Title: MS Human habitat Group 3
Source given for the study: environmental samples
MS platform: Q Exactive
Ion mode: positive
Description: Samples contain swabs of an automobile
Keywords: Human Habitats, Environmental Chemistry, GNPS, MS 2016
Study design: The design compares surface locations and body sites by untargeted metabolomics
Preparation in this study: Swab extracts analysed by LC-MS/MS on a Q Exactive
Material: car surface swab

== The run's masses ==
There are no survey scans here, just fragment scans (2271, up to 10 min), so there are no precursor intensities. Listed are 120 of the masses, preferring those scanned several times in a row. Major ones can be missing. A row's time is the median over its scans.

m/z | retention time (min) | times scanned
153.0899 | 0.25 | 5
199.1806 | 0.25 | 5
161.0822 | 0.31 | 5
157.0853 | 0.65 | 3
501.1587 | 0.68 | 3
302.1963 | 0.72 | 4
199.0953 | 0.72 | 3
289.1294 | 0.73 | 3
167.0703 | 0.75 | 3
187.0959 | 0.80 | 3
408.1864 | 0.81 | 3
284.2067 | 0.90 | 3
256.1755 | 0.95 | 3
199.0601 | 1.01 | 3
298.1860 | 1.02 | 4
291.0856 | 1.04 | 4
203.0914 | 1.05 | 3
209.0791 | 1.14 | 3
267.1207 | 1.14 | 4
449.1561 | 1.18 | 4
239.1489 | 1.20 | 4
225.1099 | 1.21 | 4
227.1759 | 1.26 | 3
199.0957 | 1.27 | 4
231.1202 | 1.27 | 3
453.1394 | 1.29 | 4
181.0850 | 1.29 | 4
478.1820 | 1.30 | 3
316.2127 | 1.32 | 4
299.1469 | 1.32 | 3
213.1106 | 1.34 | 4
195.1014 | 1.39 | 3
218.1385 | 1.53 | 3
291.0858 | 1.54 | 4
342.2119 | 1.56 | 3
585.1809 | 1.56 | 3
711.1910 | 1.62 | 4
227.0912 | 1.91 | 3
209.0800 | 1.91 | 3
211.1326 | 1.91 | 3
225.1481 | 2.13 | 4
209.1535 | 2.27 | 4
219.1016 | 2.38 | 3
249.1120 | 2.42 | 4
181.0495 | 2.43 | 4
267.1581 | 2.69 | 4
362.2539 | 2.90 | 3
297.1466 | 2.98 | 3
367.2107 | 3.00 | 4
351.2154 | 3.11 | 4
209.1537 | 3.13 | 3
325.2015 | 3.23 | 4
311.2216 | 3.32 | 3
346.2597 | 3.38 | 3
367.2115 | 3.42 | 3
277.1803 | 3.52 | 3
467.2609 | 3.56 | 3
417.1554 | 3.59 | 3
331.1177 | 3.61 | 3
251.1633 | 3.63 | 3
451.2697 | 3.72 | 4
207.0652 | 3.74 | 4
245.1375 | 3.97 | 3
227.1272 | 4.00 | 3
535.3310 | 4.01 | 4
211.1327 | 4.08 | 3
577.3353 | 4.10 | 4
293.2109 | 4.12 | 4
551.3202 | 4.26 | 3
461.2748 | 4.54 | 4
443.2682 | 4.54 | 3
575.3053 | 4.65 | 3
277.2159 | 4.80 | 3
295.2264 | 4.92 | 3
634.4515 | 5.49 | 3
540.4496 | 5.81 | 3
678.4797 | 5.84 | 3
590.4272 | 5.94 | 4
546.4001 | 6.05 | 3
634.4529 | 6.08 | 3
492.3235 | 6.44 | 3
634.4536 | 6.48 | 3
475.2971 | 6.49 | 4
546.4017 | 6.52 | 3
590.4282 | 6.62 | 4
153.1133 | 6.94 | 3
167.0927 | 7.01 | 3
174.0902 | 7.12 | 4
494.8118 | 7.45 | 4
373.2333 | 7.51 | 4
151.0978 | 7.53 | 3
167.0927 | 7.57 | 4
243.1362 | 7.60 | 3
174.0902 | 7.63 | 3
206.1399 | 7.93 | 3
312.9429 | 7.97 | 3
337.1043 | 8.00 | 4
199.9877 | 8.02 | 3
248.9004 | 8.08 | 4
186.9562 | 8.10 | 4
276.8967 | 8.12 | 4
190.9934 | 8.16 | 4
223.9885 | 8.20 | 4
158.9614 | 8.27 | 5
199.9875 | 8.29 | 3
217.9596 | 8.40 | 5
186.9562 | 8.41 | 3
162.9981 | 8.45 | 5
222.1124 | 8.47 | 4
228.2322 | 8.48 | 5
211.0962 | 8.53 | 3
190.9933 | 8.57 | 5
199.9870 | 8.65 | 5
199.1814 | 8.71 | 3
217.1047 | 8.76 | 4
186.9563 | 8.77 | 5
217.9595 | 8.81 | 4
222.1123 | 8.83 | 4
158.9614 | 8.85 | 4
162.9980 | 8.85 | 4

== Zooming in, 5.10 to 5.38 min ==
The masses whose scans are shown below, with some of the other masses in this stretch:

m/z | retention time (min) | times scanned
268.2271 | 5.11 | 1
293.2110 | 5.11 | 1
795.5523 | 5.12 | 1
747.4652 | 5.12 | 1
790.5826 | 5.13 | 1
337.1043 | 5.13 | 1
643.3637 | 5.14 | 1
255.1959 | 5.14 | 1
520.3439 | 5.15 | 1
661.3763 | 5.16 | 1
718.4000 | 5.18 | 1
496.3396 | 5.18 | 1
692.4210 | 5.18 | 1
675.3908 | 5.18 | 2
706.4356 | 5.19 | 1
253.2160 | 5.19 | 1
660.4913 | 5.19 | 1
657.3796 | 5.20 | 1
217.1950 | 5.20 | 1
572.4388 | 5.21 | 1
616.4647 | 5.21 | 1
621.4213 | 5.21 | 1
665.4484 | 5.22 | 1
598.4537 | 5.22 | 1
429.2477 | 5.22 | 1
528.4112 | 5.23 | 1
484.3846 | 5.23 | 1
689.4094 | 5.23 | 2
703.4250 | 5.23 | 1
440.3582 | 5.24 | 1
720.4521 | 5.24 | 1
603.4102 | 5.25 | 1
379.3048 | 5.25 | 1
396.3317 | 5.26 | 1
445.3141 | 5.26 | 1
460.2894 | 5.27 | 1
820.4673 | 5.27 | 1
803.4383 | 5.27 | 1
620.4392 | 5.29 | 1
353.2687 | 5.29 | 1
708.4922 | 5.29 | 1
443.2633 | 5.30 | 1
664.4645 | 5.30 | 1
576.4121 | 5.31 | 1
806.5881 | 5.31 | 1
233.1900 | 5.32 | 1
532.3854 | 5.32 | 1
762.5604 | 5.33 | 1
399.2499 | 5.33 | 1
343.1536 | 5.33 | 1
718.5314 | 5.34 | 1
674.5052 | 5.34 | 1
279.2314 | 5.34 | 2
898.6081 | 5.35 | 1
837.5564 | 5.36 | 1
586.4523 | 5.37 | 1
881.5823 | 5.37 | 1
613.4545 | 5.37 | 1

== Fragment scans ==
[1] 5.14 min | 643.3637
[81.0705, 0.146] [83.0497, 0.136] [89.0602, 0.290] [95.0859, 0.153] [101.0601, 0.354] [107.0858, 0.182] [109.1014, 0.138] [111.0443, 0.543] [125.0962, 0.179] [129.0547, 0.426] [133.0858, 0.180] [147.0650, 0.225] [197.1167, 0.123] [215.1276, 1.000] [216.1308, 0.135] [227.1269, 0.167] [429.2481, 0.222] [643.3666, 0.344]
Low-mass fragments fit 129.0547 C6H9O3+, 111.0443 C6H7O2+, 107.0858 C8H11+, 101.0601 C5H9O2+, 89.0602 C4H9O2+.

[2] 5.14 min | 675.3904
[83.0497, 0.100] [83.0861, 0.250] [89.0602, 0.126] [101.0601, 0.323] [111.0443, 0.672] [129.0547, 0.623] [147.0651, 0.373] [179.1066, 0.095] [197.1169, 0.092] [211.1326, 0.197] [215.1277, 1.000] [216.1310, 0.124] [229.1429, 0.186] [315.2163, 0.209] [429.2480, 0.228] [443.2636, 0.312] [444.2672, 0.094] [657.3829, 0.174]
Losses from the precursor: H2O to 657.3829. Low-mass fragments fit 129.0547 C6H9O3+, 111.0443 C6H7O2+, 101.0601 C5H9O2+, 89.0602 C4H9O2+, 83.0861 C6H11+.

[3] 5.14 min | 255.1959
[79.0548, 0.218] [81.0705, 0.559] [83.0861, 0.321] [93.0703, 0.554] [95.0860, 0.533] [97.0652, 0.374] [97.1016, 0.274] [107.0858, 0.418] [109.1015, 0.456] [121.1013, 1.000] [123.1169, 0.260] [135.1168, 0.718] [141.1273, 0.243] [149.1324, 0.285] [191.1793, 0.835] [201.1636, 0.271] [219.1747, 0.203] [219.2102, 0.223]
Level 3: related to the [M+H-H2O]+ ion of Brassylic acid, O=C(O)CCCCCCCCCCCC(=O)O, with +C2H4 (+28.0313 Da). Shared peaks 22, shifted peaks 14. That gives C15H27O3+. Reads as C2H4 more (chain two carbons longer, or two methyls). The link is tentative.

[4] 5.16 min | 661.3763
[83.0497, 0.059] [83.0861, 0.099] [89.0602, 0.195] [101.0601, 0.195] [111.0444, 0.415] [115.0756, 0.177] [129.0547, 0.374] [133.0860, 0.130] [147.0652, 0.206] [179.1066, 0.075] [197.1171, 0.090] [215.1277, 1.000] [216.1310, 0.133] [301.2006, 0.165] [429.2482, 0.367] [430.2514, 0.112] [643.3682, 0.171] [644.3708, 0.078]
Losses from the precursor: H2O to 643.3682. Low-mass fragments fit 129.0547 C6H9O3+, 115.0756 C6H11O2+, 111.0444 C6H7O2+, 101.0601 C5H9O2+, 89.0602 C4H9O2+.

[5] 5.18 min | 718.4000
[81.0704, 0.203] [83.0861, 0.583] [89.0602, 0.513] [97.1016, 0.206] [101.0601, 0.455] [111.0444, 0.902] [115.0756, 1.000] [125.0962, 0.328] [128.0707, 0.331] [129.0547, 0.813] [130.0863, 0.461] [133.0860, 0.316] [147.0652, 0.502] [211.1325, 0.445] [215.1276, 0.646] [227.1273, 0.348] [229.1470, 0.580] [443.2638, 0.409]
Ranked ion formulas (unconfirmed): C35H60NO14+, score 0.64. Under C35H60NO14+: fragments: 215.1276 C11H19O4+, 129.0547 C6H9O3+, 115.0756 C6H11O2+, 111.0444 C6H7O2+, 89.0602 C4H9O2+, 83.0861 C6H11+.

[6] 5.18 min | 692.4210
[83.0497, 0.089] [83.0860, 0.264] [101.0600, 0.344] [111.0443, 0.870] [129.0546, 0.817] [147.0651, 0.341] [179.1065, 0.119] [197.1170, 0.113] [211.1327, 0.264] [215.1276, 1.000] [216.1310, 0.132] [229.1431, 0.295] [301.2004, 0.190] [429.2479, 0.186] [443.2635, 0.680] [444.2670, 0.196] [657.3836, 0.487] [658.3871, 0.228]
Peaks explained: 215.1276 C11H19O4+, 111.0443 C6H7O2+. Likely formula C34H58O13 ([M+NH4]+, ion C34H62NO13+).

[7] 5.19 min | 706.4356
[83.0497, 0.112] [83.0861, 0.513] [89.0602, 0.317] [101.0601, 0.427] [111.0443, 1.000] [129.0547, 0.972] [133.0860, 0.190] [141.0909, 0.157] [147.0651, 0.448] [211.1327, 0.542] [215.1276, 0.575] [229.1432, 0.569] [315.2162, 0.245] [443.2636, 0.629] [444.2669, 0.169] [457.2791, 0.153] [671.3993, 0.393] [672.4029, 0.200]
Losses from the precursor: H2O + NH3 to 671.3993. Tentative composition C35H64NO13+. Another ion of the same compound would help confirm this.

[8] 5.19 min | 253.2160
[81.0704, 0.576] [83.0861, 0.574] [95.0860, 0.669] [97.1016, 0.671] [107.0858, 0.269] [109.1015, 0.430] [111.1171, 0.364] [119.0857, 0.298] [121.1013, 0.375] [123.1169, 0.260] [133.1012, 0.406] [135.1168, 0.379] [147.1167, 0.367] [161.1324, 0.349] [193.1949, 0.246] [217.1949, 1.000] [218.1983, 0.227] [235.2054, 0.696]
Fragments: 235.2054 C16H27O+, 217.1949 C16H25+, 97.1016 C7H13+, 95.0860 C7H11+, 83.0861 C6H11+, 81.0704 C6H9+. The ion is C16H29O2+. Likely class: Fatty Acyls.

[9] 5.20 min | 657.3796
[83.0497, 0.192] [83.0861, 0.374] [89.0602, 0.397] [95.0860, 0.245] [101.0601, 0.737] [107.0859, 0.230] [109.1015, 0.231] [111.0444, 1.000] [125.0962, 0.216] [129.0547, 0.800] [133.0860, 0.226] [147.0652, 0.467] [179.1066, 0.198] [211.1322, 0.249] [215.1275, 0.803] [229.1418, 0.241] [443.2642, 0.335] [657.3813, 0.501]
Low-mass fragments fit 129.0547 C6H9O3+, 111.0444 C6H7O2+, 101.0601 C5H9O2+, 89.0602 C4H9O2+, 83.0861 C6H11+.

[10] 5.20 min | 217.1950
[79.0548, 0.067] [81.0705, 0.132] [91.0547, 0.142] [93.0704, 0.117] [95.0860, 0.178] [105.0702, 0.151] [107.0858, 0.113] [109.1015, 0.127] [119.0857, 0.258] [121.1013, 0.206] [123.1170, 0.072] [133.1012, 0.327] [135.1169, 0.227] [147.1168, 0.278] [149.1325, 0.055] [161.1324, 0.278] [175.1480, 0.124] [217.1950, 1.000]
Fragments: 161.1324 C12H17+, 147.1168 C11H15+, 135.1169 C10H15+, 119.0857 C9H11+. The ion is C16H25+.

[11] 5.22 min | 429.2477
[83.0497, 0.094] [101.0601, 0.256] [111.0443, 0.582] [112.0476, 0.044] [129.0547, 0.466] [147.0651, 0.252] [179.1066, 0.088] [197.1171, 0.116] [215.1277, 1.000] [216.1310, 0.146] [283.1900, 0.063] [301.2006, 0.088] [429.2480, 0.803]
The ion is C22H37O8+.

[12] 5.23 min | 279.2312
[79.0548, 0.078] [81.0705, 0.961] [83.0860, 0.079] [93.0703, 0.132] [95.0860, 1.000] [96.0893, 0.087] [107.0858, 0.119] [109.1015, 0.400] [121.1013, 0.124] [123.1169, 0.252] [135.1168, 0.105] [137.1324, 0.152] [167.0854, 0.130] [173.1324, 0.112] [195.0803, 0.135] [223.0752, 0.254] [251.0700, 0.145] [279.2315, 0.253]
Fragment formulas: 95.0860 C7H11+, 81.0705 C6H9+. The ion is C18H31O2+.

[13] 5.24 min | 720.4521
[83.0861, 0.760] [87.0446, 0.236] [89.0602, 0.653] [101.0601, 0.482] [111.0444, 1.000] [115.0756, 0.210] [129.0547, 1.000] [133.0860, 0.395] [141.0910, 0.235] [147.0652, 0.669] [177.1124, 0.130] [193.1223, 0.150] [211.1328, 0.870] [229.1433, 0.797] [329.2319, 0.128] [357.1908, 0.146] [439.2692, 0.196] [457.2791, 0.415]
Fragment formulas: 229.1433 C12H21O4+, 211.1328 C12H19O3+, 129.0547 C6H9O3+, 111.0444 C6H7O2+. Likely formula C36H62O13 ([M+NH4]+, ion C36H66NO13+).
Candidates for C36H62O13 [M+NH4]+, with the chance of each:
- 0.12 O=C(O)CCCCC(=O)OCCCCCCOC(=O)CCCCC(=O)OCCCCCCOC(=O)CCCCC(=O)OCCCCCCO (in silico)
- 0.88 other

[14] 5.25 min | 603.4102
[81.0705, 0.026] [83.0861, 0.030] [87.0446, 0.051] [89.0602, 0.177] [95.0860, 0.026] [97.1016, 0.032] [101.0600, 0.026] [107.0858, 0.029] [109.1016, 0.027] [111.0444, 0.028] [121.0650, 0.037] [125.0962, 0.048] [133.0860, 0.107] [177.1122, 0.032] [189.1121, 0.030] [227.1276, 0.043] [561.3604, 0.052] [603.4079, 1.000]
Tentative composition C30H60NaO10+. Another ion of the same compound would help confirm this.

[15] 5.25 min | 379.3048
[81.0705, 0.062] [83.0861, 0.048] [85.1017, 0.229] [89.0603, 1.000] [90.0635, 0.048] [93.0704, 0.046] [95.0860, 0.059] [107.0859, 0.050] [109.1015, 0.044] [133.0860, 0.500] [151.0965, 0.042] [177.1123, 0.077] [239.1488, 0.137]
Tentatively 2-[2-[2-[2-(2-decoxyethoxy)ethoxy]ethoxy]ethoxy]ethanol, CCCCCCCCCCOCCOCCOCCOCCOCCO or a related isomer (C20H42O6, [M+H]+). Likely class: Organooxygen compounds.

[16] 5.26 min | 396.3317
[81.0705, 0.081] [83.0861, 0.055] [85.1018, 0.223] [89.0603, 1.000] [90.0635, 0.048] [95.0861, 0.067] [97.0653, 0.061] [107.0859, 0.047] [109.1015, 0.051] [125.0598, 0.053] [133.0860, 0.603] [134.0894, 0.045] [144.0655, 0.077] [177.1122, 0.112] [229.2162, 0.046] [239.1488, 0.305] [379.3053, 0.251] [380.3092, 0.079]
Appears at about the same time as scan 15, and the two masses fit one molecule, C20H42O6, as [M+H]+ there and [M+NH4]+ here. So this ion is probably C20H46NO6+.
Candidates for C20H42O6 [M+NH4]+, with the chance of each:
- 0.52 2-[2-[2-[2-(2-decoxyethoxy)ethoxy]ethoxy]ethoxy]ethanol, CCCCCCCCCCOCCOCCOCCOCCOCCO
- 0.06 CCCCC(C)CCCCOCCOCCOCCOCCOCCO
- 0.05 CCCCCCC(C)CCOCCOCCOCCOCCOCCO
- 0.04 CC(C)CCCCCCCOCCOCCOCCOCCOCCO
- 0.04 CCCCCC(C)CCCOCCOCCOCCOCCOCCO
- 0.29 other

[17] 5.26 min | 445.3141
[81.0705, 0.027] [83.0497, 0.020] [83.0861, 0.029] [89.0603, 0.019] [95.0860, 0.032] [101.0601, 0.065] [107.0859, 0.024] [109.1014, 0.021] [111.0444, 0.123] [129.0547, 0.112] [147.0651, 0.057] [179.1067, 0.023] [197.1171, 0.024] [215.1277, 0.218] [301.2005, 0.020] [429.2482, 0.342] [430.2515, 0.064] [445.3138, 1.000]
Likely formula C22H46O7 ([M+Na]+, ion C22H46NaO7+). Likely class: Organooxygen compounds. Another ion of the same compound would help confirm this.

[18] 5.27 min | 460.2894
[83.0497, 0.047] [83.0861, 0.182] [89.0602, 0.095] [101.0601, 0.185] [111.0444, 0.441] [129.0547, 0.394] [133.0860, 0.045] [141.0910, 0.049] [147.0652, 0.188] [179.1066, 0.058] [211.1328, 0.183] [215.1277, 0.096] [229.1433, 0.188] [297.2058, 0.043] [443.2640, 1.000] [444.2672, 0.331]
Fragment formulas: 443.2640 C23H39O8+, 111.0444 C6H7O2+. Likely formula C23H38O8 ([M+NH4]+, ion C23H42NO8+).
Candidates for C23H38O8 [M+NH4]+, with the chance of each:
- 0.17 CC1(C)COC(=O)CCCCC(=O)OCCCCCCOC(=O)CCCCC(=O)OC1
- 0.10 CC1(C)CCOC(=O)CCCCC(=O)OCC(C)(C)COC(=O)CCCCC(=O)OC1 (in silico)
- 0.73 other

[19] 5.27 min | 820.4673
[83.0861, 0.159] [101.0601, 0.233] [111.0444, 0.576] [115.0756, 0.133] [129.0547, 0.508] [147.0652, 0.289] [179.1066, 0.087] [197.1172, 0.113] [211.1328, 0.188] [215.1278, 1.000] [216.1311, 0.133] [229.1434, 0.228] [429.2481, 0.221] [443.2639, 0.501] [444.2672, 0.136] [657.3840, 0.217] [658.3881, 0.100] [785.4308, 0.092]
Fragments: 215.1278 C11H19O4+, 129.0547 C6H9O3+, 111.0444 C6H7O2+. Tentative composition C40H70NO16+.

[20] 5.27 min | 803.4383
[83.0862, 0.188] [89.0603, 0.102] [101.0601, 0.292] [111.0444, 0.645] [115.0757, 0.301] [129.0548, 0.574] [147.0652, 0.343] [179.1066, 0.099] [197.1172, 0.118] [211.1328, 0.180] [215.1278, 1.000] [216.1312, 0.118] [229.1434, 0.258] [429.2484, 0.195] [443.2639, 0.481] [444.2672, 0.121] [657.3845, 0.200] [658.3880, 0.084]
Low-mass fragments fit 147.0652 C6H11O4+, 129.0548 C6H9O3+, 115.0757 C6H11O2+, 111.0444 C6H7O2+, 101.0601 C5H9O2+.

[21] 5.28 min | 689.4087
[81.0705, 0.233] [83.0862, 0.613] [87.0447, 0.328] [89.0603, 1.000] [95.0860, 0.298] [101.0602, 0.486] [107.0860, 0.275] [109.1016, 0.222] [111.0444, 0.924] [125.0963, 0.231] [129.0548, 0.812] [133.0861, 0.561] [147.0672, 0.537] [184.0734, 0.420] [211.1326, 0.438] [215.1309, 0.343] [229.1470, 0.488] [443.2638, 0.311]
Low-mass fragments fit 147.0672 C7H7N4+, 129.0548 C6H9O3+, 111.0444 C6H7O2+, 89.0603 C4H9O2+, 83.0862 C6H11+. Ranked ion formulas (unconfirmed): C31H57N6O11+, score 0.14.

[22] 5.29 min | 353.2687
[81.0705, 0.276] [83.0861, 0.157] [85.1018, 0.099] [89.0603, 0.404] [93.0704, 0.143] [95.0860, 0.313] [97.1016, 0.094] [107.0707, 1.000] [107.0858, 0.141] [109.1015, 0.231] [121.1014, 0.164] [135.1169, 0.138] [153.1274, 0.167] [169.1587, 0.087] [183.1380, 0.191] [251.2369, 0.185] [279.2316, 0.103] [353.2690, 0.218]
Assigned product ions: 107.0707 C4H11O3+, 95.0860 C7H11+, 81.0705 C6H9+. The ion is C21H37O4+.

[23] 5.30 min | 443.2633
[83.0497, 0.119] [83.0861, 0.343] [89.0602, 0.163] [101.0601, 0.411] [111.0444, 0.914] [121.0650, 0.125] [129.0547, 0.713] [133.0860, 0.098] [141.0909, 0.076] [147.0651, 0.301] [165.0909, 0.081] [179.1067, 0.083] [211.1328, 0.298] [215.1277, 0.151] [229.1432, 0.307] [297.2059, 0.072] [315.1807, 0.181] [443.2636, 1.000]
Elutes with scan 18, and the two masses fit one molecule, C23H38O8, as [M+NH4]+ there and [M+H]+ here. The ion is then C23H39O8+.
Candidates for C23H38O8 [M+H]+, with the chance of each:
- 0.15 CC1(C)COC(=O)CCCCC(=O)OCCCCCCOC(=O)CCCCC(=O)OC1
- 0.11 CC1(C)CCOC(=O)CCCCC(=O)OCC(C)(C)COC(=O)CCCCC(=O)OC1 (in silico)
- 0.74 other

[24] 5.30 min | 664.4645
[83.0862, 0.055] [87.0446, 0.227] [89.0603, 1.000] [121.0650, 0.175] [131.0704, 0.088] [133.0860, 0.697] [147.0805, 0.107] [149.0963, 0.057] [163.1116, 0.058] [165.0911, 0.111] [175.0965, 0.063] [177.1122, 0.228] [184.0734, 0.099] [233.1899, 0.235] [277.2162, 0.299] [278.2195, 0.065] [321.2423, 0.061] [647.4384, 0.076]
Peaks explained: 277.2162 C18H29O2+, 233.1899 C16H25O+, 177.1122 C8H17O4+, 121.0650 C8H9O+, 89.0603 C4H9O2+, 87.0446 C4H7O2+. Likely formula C34H62O11 ([M+NH4]+, ion C34H66NO11+).
Candidates for C34H62O11 [M+NH4]+, with the chance of each:
- 0.48 Oxtoxynol-10, CC(C)(C)CC(C)(C)c1ccc(OCCOCCOCCOCCOCCOCCOCCOCCOCCOCCO)cc1
- 0.10 CCCCCCCCc1ccc(OCCOCCOCCOCCOCCOCCOCCOCCOCCOCCO)cc1
- 0.42 other

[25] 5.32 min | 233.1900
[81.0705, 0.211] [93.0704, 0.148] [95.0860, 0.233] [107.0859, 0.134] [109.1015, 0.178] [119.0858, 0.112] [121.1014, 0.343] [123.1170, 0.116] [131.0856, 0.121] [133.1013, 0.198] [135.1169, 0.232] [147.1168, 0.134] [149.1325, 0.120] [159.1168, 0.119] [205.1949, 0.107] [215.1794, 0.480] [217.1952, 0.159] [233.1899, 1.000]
Assigned ions: 215.1794 C16H23+, 121.1014 C9H13+, 95.0860 C7H11+. The ion is C16H25O+. Possibly formed in the source.

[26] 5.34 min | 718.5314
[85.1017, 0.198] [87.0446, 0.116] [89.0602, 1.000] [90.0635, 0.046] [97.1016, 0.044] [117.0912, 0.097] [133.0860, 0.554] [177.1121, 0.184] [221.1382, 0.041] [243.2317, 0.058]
Likely formula C35H72O13 ([M+NH4]+, ion C35H76NO13+). Likely class: Organooxygen compounds. This scan alone may not settle the call.
Candidates for C35H72O13 [M+NH4]+, with the chance of each:
- 0.43 CCCCCCCCCCCOCCOCCOCCOCCOCCOCCOCCOCCOCCOCCOCCOCCO
- 0.57 other

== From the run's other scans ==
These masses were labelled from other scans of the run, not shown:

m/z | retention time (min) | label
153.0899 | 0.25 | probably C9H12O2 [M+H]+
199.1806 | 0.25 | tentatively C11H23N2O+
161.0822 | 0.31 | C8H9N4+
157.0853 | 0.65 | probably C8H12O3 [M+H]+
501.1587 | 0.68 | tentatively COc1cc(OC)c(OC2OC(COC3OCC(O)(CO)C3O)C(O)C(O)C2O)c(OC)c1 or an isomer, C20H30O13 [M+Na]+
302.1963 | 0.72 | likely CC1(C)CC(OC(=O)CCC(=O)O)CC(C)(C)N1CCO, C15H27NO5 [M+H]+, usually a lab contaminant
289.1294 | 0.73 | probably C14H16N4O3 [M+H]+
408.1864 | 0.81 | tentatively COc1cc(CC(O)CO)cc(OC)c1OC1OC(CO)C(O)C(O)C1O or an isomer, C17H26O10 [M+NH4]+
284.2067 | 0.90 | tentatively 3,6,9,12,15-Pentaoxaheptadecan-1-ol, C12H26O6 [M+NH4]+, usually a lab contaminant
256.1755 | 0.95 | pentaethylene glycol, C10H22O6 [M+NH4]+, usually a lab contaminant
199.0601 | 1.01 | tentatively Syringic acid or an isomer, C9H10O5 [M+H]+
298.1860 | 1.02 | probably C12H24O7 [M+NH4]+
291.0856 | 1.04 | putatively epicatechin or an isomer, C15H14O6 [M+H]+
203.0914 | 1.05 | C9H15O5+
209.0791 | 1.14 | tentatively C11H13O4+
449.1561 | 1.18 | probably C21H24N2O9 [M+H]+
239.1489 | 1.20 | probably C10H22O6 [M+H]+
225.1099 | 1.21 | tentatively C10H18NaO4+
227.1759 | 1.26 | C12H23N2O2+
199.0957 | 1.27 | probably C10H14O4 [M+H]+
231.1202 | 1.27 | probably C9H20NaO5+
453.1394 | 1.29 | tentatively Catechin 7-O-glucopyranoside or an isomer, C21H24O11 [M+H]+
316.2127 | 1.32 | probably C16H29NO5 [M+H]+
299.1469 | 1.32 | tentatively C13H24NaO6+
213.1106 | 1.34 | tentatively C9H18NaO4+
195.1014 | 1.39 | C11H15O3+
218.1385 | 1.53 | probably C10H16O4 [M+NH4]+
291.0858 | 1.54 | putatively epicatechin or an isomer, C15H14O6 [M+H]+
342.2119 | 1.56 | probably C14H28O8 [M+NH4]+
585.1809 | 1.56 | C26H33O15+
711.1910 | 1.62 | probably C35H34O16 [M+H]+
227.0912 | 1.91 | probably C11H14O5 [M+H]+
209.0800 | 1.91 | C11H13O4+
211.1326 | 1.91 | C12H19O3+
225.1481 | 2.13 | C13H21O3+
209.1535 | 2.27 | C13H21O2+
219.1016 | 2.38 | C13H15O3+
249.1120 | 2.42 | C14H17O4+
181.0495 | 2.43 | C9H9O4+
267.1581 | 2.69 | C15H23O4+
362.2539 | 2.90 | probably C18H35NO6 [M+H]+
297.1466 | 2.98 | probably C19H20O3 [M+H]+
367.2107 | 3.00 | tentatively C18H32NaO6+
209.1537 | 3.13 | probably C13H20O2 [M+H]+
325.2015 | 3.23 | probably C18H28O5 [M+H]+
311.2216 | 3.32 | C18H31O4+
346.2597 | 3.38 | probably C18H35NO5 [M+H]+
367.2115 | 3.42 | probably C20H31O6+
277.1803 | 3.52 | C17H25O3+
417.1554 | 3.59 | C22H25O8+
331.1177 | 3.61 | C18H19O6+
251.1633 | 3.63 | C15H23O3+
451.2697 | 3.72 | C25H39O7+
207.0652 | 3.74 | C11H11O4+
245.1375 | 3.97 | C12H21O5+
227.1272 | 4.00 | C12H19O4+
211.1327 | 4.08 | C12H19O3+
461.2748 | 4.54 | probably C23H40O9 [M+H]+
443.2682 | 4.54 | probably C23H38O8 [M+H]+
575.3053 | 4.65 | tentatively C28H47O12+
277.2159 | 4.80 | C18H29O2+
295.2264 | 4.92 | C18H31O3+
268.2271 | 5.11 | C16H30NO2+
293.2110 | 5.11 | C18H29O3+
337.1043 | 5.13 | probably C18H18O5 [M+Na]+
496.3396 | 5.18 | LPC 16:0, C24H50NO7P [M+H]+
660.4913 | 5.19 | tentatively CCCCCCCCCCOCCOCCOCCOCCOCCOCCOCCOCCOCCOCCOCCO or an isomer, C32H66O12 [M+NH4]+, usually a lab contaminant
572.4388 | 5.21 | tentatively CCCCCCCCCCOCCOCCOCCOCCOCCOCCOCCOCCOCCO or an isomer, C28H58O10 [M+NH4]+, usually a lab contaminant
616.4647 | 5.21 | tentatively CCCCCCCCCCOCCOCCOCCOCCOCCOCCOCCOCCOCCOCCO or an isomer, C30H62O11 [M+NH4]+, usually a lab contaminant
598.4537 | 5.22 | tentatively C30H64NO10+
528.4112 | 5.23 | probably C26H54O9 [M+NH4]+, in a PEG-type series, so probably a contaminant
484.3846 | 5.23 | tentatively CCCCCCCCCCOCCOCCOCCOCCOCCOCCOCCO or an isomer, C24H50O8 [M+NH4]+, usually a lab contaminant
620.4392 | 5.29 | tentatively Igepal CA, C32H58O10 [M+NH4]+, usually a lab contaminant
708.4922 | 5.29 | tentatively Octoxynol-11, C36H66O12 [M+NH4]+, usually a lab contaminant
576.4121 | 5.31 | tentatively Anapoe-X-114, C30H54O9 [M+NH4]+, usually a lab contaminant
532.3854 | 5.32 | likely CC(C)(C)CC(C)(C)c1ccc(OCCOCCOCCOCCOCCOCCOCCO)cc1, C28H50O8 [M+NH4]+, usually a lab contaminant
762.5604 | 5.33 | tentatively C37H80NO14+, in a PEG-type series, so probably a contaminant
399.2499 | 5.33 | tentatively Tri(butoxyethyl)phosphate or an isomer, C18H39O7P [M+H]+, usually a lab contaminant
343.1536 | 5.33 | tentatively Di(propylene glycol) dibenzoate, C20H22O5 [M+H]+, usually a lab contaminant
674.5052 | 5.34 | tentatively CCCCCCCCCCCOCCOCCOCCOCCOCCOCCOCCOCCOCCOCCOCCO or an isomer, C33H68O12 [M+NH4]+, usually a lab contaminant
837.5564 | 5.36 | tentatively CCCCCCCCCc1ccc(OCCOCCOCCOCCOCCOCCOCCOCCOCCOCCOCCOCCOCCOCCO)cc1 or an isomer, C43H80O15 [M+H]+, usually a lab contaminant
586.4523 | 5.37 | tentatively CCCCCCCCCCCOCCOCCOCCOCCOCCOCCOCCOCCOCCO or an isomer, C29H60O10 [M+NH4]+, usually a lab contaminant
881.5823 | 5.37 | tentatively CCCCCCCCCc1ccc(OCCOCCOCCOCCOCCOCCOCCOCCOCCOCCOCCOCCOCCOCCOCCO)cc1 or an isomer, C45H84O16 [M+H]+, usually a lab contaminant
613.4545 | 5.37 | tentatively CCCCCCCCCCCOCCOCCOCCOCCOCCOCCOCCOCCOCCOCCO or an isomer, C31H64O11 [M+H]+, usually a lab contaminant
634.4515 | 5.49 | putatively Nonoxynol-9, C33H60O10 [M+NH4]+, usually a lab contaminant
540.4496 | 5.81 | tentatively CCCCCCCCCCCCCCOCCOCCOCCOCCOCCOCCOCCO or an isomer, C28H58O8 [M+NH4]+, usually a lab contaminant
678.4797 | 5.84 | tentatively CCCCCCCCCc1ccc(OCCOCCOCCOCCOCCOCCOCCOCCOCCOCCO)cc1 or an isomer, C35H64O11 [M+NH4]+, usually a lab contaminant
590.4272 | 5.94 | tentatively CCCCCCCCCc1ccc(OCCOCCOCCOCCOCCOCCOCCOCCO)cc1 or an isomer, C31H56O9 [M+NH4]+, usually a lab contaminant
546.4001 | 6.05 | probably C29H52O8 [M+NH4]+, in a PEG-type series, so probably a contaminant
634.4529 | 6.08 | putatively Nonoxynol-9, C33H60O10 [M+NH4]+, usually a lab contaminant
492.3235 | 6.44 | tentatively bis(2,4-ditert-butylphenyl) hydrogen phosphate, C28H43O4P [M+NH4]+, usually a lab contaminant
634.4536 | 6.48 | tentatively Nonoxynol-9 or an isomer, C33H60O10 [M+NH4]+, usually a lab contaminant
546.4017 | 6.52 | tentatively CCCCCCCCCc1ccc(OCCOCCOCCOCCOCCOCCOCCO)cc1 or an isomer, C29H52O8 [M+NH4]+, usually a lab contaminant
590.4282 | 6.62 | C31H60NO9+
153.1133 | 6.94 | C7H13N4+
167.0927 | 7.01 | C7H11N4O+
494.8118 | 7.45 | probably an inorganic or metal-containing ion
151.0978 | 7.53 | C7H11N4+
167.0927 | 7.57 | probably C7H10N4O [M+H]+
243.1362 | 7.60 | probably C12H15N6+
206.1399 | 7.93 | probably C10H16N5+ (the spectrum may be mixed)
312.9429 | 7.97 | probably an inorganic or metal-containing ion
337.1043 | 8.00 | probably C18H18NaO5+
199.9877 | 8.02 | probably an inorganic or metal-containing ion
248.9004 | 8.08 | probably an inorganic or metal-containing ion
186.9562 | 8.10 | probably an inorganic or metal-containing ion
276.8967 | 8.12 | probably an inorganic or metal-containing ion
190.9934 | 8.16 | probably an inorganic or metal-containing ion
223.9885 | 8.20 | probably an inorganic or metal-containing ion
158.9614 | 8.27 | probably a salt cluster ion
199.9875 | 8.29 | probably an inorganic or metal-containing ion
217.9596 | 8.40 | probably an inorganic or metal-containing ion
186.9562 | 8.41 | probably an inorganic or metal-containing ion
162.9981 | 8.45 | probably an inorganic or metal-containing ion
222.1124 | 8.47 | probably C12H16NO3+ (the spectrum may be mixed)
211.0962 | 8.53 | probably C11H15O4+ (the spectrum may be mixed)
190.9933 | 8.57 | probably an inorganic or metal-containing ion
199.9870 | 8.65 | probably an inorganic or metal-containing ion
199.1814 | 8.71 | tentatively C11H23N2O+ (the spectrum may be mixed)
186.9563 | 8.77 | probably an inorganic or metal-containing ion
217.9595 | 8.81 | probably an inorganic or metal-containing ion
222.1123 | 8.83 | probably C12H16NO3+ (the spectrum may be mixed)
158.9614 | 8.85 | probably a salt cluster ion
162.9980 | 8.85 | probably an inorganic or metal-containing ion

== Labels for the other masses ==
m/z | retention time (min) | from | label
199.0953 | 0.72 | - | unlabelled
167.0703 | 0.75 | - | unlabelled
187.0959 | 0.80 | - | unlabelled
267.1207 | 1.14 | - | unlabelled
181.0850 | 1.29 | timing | probably [M+H-H2O]+ of the molecule that gives 199.0957 (C10H14O4)
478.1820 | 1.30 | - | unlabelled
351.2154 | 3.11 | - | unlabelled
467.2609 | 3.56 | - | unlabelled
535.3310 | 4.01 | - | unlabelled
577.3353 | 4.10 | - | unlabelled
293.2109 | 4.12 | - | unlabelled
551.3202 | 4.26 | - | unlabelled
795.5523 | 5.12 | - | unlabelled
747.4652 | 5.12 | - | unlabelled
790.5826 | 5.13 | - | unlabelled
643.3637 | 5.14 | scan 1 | unlabelled
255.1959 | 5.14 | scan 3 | C15H27O3+
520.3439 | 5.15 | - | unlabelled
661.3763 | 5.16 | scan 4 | unlabelled
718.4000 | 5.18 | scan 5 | unlabelled
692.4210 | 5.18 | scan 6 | probably C34H58O13 [M+NH4]+
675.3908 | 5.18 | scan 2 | unlabelled
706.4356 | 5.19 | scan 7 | tentatively C35H64NO13+
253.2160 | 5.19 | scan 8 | C16H29O2+
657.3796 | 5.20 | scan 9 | unlabelled
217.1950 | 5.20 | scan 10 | C16H25+
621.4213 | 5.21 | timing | probably [M+Na]+ of the molecule that gives 616.4647 (tentatively CCCCCCCCCCOCCOCCOCCOCCOCCOCCOCCOCCOCCOCCO or an isomer), usually a lab contaminant
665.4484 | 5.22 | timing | probably [M+Na]+ of the molecule that gives 660.4913 (tentatively CCCCCCCCCCOCCOCCOCCOCCOCCOCCOCCOCCOCCOCCOCCO or an isomer), usually a lab contaminant
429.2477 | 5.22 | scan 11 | C22H37O8+
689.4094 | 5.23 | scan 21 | unlabelled
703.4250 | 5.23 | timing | probably [M+H]+ of the molecule that gives 720.4521 (C36H62O13)
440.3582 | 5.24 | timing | probably [M+NH4]+ of the molecule that gives 445.3141 (C22H46O7)
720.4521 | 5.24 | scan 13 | probably C36H62O13 [M+NH4]+
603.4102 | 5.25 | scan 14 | tentatively C30H60NaO10+
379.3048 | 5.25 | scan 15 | tentatively 2-[2-[2-[2-(2-decoxyethoxy)ethoxy]ethoxy]ethoxy]ethanol or an isomer, C20H42O6 [M+H]+, usually a lab contaminant
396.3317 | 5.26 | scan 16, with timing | probably [M+NH4]+ of the molecule that gives 379.3048 (C20H42O6), usually a lab contaminant
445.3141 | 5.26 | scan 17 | probably C22H46O7 [M+Na]+
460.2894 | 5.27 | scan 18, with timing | probably [M+NH4]+ of the molecule that gives 443.2633 (C23H38O8)
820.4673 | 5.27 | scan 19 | tentatively C40H70NO16+
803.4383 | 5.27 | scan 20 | unlabelled
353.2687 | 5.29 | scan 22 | C21H37O4+, in a PEG-type series, so probably a contaminant
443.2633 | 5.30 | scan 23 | probably C23H38O8 [M+H]+
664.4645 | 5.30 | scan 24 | probably C34H62O11 [M+NH4]+, in a PEG-type series, so probably a contaminant
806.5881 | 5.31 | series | likely an ethoxylated polymer, in a series 44.026 Da apart in neutral mass
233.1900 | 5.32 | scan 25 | C16H25O+
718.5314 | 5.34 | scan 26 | probably C35H72O13 [M+NH4]+, in a PEG-type series, so probably a contaminant
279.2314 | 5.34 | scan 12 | C18H31O2+
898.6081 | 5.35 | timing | probably [M+NH4]+ of the molecule that gives 881.5823 (C45H84O16), usually a lab contaminant
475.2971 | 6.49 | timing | probably [M+H]+ of the molecule that gives 492.3235 (C28H43O4P), usually a lab contaminant
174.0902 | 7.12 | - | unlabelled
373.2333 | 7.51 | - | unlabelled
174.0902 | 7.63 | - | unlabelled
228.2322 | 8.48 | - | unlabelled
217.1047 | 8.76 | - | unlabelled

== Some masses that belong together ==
- At 1.27 min, 2 masses probably come from one molecule, C10H14O4: 199.0957 [M+H]+ and 181.0850 [M+H-H2O]+.
- At 5.19 min, 2 masses probably come from one molecule, tentatively CCCCCCCCCCOCCOCCOCCOCCOCCOCCOCCOCCOCCOCCOCCO or an isomer (C32H66O12), usually a lab contaminant: 660.4913 [M+NH4]+ and 665.4484 [M+Na]+.
- At 5.21 min, 2 masses probably come from one molecule, tentatively CCCCCCCCCCOCCOCCOCCOCCOCCOCCOCCOCCOCCOCCO or an isomer (C30H62O11), usually a lab contaminant: 616.4647 [M+NH4]+ and 621.4213 [M+Na]+.
- At 5.24 min, 2 masses probably come from one molecule, C36H62O13: 720.4521 [M+NH4]+ and 703.4250 [M+H]+.
- At 5.25 min, 2 masses probably come from one molecule, tentatively 2-[2-[2-[2-(2-decoxyethoxy)ethoxy]ethoxy]ethoxy]ethanol or an isomer (C20H42O6), usually a lab contaminant: 379.3048 [M+H]+ and 396.3317 [M+NH4]+.
- At 5.26 min, 2 masses probably come from one molecule, C22H46O7: 445.3141 [M+Na]+ and 440.3582 [M+NH4]+.
- At 5.30 min, 2 masses probably come from one molecule, C23H38O8: 443.2633 [M+H]+ and 460.2894 [M+NH4]+.
- At 5.37 min, 2 masses probably come from one molecule, tentatively CCCCCCCCCc1ccc(OCCOCCOCCOCCOCCOCCOCCOCCOCCOCCOCCOCCOCCOCCOCCO)cc1 or an isomer (C45H84O16), usually a lab contaminant: 881.5823 [M+H]+ and 898.6081 [M+NH4]+.
- At 6.44 min, 2 masses probably come from one molecule, tentatively bis(2,4-ditert-butylphenyl) hydrogen phosphate (C28H43O4P), usually a lab contaminant: 492.3235 [M+NH4]+ and 475.2971 [M+H]+.